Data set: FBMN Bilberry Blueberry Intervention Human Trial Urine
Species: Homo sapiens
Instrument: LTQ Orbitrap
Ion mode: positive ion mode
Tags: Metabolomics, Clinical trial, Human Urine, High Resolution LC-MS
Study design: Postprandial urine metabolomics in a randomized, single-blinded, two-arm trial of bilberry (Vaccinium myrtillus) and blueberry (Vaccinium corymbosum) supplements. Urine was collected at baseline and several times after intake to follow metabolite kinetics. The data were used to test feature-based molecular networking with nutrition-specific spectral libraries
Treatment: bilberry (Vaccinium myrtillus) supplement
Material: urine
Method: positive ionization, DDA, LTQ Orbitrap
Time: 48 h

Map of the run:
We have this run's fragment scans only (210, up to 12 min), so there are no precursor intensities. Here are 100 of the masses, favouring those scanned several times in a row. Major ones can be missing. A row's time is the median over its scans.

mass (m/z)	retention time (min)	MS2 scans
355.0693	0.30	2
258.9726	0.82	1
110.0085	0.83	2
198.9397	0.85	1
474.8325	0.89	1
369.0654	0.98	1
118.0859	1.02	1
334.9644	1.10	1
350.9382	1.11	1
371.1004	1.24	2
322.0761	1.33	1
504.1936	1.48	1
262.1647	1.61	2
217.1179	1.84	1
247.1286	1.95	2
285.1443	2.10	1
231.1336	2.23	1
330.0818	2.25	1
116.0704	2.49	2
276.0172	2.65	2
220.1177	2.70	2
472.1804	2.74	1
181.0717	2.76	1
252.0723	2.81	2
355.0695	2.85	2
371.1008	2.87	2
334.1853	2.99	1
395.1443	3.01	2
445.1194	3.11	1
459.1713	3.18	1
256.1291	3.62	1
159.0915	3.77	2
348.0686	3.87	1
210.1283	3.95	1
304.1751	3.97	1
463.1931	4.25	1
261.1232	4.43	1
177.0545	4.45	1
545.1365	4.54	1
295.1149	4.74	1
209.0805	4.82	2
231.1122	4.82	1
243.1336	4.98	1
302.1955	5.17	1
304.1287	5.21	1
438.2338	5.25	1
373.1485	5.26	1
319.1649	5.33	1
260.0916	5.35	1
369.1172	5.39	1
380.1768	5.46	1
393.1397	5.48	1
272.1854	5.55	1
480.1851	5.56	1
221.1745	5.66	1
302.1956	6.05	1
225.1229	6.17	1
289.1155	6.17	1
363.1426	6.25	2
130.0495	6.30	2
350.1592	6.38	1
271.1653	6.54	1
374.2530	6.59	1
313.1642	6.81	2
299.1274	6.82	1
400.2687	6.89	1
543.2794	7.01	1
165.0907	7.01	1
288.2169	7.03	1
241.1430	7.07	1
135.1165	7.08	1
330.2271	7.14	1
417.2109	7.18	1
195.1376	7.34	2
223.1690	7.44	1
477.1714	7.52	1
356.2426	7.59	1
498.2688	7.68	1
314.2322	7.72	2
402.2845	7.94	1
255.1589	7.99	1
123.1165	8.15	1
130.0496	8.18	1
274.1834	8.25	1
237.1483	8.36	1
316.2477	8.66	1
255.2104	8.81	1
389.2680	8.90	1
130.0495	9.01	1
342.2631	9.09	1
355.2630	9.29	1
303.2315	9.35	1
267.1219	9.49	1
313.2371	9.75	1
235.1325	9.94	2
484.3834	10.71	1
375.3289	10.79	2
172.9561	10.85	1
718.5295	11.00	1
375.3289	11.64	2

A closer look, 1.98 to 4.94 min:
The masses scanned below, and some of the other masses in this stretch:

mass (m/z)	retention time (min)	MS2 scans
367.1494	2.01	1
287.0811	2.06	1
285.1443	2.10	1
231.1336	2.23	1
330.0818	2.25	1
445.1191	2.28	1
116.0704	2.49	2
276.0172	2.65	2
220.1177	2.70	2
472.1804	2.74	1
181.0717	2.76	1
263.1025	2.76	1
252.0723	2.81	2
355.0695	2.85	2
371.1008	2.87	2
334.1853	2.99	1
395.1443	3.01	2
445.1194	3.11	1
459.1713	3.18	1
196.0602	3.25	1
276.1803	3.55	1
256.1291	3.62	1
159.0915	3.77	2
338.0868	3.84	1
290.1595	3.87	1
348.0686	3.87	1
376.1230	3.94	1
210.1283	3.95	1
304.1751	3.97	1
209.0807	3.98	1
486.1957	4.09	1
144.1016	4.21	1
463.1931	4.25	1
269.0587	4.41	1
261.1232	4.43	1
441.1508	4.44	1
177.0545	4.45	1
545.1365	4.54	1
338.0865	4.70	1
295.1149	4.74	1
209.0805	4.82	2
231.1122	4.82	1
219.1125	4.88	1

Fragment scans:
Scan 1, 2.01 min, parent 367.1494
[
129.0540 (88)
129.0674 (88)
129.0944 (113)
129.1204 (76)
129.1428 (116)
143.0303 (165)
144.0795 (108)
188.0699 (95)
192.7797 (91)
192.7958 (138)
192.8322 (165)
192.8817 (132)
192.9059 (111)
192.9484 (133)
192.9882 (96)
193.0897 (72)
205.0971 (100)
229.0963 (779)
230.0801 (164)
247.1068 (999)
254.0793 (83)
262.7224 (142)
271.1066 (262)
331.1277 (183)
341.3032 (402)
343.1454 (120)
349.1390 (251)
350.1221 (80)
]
Likely Tryptophan 2-C-mannoside, NC(Cc1c(C2OC(CO)C(O)C(O)C2O)[nH]c2ccccc12)C(=O)O (C17H22N2O7, [M+H]+). Estimated probability 0.80.
Ranked candidates for C17H22N2O7 [M+H]+: Tryptophan 2-C-mannoside, NC(Cc1c(C2OC(CO)C(O)C(O)C2O)[nH]c2ccccc12)C(=O)O 80%; none of these 20%
Peak formulas, by exact mass: 129.0540 = C6H9O3+; 144.0795 = C10H10N+; 188.0699 = C11H10NO2+; 205.0971 = C11H13N2O2+ (piece *c1[nH]c2ccccc2c1CC(N)C(=O)O); 229.0963 = C13H13N2O2+; 230.0801 = C13H12NO3+; 247.1068 = C13H15N2O3+; 271.1066 = C15H15N2O3+; 331.1277 = C17H19N2O5+; 349.1390 = C17H21N2O6+; 350.1221 = C17H20NO7+

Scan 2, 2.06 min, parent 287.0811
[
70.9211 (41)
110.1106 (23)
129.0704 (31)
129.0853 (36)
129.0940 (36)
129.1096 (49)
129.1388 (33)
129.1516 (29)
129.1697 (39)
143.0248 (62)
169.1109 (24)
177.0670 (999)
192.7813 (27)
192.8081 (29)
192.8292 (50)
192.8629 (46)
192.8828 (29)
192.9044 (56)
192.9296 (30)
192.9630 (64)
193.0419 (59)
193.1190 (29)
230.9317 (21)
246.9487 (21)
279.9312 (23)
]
Ion formula probably C9H21O6P2+. This scan alone may not settle the call. Estimated probability 0.72.
Ranked candidates for C9H20O6P2 [M+H]+: CCC1(COP(C)(=O)OC)COP(C)(=O)OC1 24%; none of these 76%
Peak formulas, by exact mass: 177.0670 = C7H14O3P+

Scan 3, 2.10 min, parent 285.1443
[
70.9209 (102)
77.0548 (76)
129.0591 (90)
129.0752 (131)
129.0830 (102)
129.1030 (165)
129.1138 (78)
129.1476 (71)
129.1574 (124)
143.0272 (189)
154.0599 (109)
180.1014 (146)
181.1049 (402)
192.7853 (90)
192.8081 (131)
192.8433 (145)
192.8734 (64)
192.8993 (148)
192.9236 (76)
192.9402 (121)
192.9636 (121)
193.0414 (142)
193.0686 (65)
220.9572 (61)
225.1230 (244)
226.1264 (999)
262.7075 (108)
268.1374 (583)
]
The ion is C13H21N2O5+. This scan alone may not settle the call. Much of the strong signal is not assigned to this ion.

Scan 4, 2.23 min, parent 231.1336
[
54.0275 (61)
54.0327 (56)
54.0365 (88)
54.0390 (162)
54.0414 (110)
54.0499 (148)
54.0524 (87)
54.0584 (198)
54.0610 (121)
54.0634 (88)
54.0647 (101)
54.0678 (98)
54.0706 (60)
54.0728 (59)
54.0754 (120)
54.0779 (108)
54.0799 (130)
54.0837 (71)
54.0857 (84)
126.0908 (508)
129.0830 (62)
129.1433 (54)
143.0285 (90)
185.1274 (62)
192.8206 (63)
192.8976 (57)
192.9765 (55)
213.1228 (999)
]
C10H19N2O4+; most likely C10H18N2O4 as [M+H]+. No structure assigned. Estimated probability 0.83.
Ranked candidates for C10H18N2O4 [M+H]+: N,N'-Diacetyl-lysine, CC(=O)NCCCCC(NC(C)=O)C(=O)O 46%; none of these 54%
Peak formulas, by exact mass: 54.0327 = C3H4N+; 126.0908 = C7H12NO+; 185.1274 = C9H17N2O2+; 213.1228 = C10H17N2O3+

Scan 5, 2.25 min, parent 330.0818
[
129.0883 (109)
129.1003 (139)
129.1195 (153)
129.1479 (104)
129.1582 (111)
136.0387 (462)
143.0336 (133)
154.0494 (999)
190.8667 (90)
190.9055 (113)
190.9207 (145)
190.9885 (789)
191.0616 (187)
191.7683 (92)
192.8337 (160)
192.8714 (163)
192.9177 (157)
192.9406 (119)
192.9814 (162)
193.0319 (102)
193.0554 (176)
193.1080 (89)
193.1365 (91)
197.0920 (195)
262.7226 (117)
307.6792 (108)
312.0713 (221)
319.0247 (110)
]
The ion is C13H16NO9+. Much of the strong signal is not assigned to this ion.

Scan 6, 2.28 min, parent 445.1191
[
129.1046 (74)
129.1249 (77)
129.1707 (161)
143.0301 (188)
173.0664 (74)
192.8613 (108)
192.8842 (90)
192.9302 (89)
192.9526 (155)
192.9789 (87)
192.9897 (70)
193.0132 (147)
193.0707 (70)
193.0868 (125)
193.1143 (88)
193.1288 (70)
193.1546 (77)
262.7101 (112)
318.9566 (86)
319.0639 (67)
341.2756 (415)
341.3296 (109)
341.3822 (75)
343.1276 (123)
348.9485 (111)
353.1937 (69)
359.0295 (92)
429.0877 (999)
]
Likely siloxane background ion. This scan alone may not settle the call. Estimated probability 0.93.

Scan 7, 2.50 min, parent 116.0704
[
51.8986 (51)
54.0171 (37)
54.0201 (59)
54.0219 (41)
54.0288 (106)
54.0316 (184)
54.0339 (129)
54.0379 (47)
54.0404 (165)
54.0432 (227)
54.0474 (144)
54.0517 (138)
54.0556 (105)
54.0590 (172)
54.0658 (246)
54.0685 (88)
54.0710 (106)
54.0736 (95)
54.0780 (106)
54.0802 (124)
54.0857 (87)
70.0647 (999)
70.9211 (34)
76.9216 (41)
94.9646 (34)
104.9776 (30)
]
C5H10NO2+; most likely C5H9NO2 as [M+H]+. No structure assigned. Much of the strong signal is not assigned to this ion.

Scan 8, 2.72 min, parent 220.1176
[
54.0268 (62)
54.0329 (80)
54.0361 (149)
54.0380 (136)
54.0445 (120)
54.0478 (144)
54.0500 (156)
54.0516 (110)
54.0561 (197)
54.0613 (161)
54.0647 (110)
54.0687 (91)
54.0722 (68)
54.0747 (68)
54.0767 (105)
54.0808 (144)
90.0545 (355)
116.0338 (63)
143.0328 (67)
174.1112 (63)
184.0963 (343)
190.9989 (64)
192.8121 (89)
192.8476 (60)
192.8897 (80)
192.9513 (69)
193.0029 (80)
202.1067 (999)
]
The ion is C9H18NO5+. Estimated probability 1.00.
Ranked candidates for C9H17NO5 [M+H]+: pantothenic acid, CC(C)(CO)C(O)C(=O)NCCC(=O)O 32%; Hyacinthacine c4, CC1C(O)C(O)C2C(O)C(O)C(CO)N12 16%; none of these 52%
Peak formulas, by exact mass: 54.0329 = C3H4N+; 90.0545 = C3H8NO2+; 116.0338 = C4H6NO3+; 174.1112 = C8H16NO3+; 184.0963 = C9H14NO3+; 202.1067 = C9H16NO4+

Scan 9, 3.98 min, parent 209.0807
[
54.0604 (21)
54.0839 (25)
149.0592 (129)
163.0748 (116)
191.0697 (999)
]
The ion is C11H13O4+. Estimated probability 1.00.
Peak formulas, by exact mass: 149.0592 = C9H9O2+; 163.0748 = C10H11O2+; 191.0697 = C11H11O3+

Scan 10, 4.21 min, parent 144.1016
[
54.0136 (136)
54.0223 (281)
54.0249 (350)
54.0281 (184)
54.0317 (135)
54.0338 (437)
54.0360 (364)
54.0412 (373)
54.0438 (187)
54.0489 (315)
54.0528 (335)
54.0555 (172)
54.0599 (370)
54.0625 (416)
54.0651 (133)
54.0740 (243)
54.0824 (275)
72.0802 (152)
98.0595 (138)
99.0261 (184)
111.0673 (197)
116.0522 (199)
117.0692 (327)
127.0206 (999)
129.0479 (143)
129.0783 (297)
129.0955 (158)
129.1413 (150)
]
Ion formula probably C7H14NO2+. Much of the strong signal is not assigned to this ion.

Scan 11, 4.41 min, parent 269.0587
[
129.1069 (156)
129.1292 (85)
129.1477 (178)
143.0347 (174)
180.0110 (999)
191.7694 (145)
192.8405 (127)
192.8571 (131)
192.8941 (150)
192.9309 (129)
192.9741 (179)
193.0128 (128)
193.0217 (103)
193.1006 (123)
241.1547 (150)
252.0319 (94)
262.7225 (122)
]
Ion formula probably C11H13N2O4S+. This scan alone may not settle the call. Much of the strong signal is not assigned to this ion.

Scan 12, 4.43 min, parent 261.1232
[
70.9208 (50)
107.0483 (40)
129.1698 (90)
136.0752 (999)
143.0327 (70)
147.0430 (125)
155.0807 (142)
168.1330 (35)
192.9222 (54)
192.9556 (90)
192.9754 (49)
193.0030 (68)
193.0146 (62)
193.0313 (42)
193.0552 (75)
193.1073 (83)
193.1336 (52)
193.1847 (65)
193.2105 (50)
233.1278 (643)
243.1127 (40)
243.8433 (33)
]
C14H17N2O3+; most likely C14H16N2O3 as [M+H]+. No structure assigned. This scan alone may not settle the call. Estimated probability 0.77.
Peak formulas, by exact mass: 136.0752 = C8H10NO+; 147.0430 = C9H7O2+; 155.0807 = C7H11N2O2+; 233.1278 = C13H17N2O2+

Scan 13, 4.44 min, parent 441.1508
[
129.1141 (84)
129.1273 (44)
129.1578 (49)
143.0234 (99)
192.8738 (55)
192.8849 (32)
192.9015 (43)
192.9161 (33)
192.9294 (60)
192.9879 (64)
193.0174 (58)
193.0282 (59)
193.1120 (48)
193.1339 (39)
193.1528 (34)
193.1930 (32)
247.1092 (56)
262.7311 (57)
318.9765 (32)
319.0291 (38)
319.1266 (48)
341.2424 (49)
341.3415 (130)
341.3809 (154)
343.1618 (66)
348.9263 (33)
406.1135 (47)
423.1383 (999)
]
Ion formula probably C22H26NaO8+.

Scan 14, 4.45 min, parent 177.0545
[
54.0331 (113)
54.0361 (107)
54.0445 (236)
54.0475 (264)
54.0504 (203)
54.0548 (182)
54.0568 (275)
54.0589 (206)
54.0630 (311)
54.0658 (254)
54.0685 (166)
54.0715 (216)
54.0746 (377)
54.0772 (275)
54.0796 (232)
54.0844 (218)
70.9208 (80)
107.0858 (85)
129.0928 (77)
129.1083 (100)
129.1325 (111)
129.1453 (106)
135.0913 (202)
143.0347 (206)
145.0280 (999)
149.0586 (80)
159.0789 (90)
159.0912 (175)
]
The ion is C10H9O3+. Much of the strong signal is not assigned to this ion.

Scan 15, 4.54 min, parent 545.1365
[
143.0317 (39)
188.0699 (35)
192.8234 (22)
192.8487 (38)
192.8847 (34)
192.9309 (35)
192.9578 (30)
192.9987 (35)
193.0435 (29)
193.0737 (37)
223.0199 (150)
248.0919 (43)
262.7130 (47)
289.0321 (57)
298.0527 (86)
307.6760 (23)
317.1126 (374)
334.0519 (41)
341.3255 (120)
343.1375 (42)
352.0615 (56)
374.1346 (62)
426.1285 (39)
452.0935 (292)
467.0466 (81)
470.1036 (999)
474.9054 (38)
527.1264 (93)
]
C21H29N4O9S2+; most likely C21H28N4O9S2 as [M+H]+. No structure assigned. Estimated probability 0.85.
Ranked candidates for C21H28N4O9S2 [M+H]+: NC(CSSCC(NC(=O)CCC(NC(=O)Cc1ccccc1)C(=O)O)C(=O)NCC(=O)O)C(=O)O (in silico) 17%; none of these 83%
Peak formulas, by exact mass: 248.0919 = C13H14NO4+; 352.0615 = C11H18N3O6S2+; 452.0935 = C19H22N3O6S2+; 470.1036 = C19H24N3O7S2+; 527.1264 = C21H27N4O8S2+

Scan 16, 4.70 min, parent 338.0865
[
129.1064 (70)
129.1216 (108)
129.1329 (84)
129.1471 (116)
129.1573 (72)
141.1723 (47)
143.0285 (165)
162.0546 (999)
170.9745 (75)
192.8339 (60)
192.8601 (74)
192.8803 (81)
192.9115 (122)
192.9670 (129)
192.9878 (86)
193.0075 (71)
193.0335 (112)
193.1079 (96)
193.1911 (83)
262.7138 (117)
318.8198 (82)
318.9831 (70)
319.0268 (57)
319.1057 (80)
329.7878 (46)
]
Ion formula probably C15H16NO8+. This scan alone may not settle the call. Estimated probability 0.73.
Peak formulas, by exact mass: 162.0546 = C9H8NO2+; 193.0335 = C6H9O7+

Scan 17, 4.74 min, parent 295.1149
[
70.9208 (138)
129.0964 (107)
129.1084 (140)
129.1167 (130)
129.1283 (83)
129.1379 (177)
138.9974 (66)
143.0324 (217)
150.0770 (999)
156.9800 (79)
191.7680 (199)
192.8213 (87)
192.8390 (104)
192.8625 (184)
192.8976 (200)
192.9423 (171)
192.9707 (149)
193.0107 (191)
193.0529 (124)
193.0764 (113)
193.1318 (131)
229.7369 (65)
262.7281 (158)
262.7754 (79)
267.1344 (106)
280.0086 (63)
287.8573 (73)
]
Formula: undetermined. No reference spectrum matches.

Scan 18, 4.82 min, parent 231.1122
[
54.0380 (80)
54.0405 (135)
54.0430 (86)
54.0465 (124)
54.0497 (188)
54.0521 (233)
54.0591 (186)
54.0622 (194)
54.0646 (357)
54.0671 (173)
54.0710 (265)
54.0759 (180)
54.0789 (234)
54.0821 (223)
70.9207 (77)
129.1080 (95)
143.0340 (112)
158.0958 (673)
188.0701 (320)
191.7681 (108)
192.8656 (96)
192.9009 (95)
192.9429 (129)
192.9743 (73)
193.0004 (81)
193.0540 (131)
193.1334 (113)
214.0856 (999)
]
The ion is C13H15N2O2+. Much of the strong signal is not assigned to this ion.

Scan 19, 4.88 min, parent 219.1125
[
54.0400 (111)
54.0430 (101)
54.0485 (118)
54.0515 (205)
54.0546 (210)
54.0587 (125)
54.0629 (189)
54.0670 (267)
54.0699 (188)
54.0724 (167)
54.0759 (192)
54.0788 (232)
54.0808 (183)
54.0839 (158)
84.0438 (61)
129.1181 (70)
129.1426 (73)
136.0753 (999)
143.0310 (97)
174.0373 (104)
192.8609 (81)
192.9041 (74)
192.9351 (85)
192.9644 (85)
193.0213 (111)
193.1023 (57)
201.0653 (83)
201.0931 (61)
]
C12H15N2O2+; most likely C12H14N2O2 as [M+H]+. No structure assigned. Much of the strong signal is not assigned to this ion.

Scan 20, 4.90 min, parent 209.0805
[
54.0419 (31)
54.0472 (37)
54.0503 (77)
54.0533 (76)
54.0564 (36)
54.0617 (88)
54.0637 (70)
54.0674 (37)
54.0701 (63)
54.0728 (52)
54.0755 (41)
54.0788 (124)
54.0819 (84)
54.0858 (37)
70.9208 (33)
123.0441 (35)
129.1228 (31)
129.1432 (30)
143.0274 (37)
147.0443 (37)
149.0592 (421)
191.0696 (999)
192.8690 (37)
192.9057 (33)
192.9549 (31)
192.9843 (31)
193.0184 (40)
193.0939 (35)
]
The ion is C11H13O4+. Estimated probability 1.00.
Peak formulas, by exact mass: 149.0592 = C9H9O2+; 191.0696 = C11H11O3+

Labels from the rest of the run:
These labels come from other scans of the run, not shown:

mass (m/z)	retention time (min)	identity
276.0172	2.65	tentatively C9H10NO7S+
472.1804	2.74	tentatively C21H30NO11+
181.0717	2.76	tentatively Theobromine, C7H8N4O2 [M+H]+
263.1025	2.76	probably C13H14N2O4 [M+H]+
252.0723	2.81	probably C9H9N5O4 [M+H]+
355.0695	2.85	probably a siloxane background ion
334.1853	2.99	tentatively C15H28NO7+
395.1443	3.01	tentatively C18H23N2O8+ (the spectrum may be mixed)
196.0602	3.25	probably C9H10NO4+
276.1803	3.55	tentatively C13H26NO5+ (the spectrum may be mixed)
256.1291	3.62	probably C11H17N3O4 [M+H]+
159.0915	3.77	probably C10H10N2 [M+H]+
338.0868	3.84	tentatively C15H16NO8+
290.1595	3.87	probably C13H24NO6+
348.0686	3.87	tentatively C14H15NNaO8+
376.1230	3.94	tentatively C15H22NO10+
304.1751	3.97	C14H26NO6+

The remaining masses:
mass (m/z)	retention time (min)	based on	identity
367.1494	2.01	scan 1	likely Tryptophan 2-C-mannoside, C17H22N2O7 [M+H]+
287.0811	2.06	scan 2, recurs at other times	tentatively C9H21O6P2+ (perhaps background, or a peak's tail)
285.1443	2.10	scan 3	probably C13H21N2O5+ (the spectrum may be mixed)
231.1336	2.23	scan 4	probably C10H18N2O4 [M+H]+
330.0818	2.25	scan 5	probably C13H16NO9+ (the spectrum may be mixed)
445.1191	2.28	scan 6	probably a siloxane background ion
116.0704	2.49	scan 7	probably C5H9NO2 [M+H]+ (the spectrum may be mixed)
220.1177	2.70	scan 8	C9H18NO5+
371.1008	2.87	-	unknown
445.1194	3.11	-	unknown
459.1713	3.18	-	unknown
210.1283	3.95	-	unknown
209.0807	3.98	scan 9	C11H13O4+
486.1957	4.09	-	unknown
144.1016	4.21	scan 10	tentatively C7H14NO2+ (the spectrum may be mixed)
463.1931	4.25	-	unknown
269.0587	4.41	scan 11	tentatively C11H13N2O4S+ (the spectrum may be mixed)
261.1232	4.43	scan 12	probably C14H16N2O3 [M+H]+
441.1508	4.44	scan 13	tentatively C22H26NaO8+
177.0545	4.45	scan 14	probably C10H9O3+ (the spectrum may be mixed)
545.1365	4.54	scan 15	probably C21H28N4O9S2 [M+H]+
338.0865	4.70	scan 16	tentatively C15H16NO8+
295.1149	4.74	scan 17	unknown
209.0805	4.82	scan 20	C11H13O4+
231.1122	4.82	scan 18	probably C13H15N2O2+ (the spectrum may be mixed)
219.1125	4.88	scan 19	probably C12H14N2O2 [M+H]+ (the spectrum may be mixed)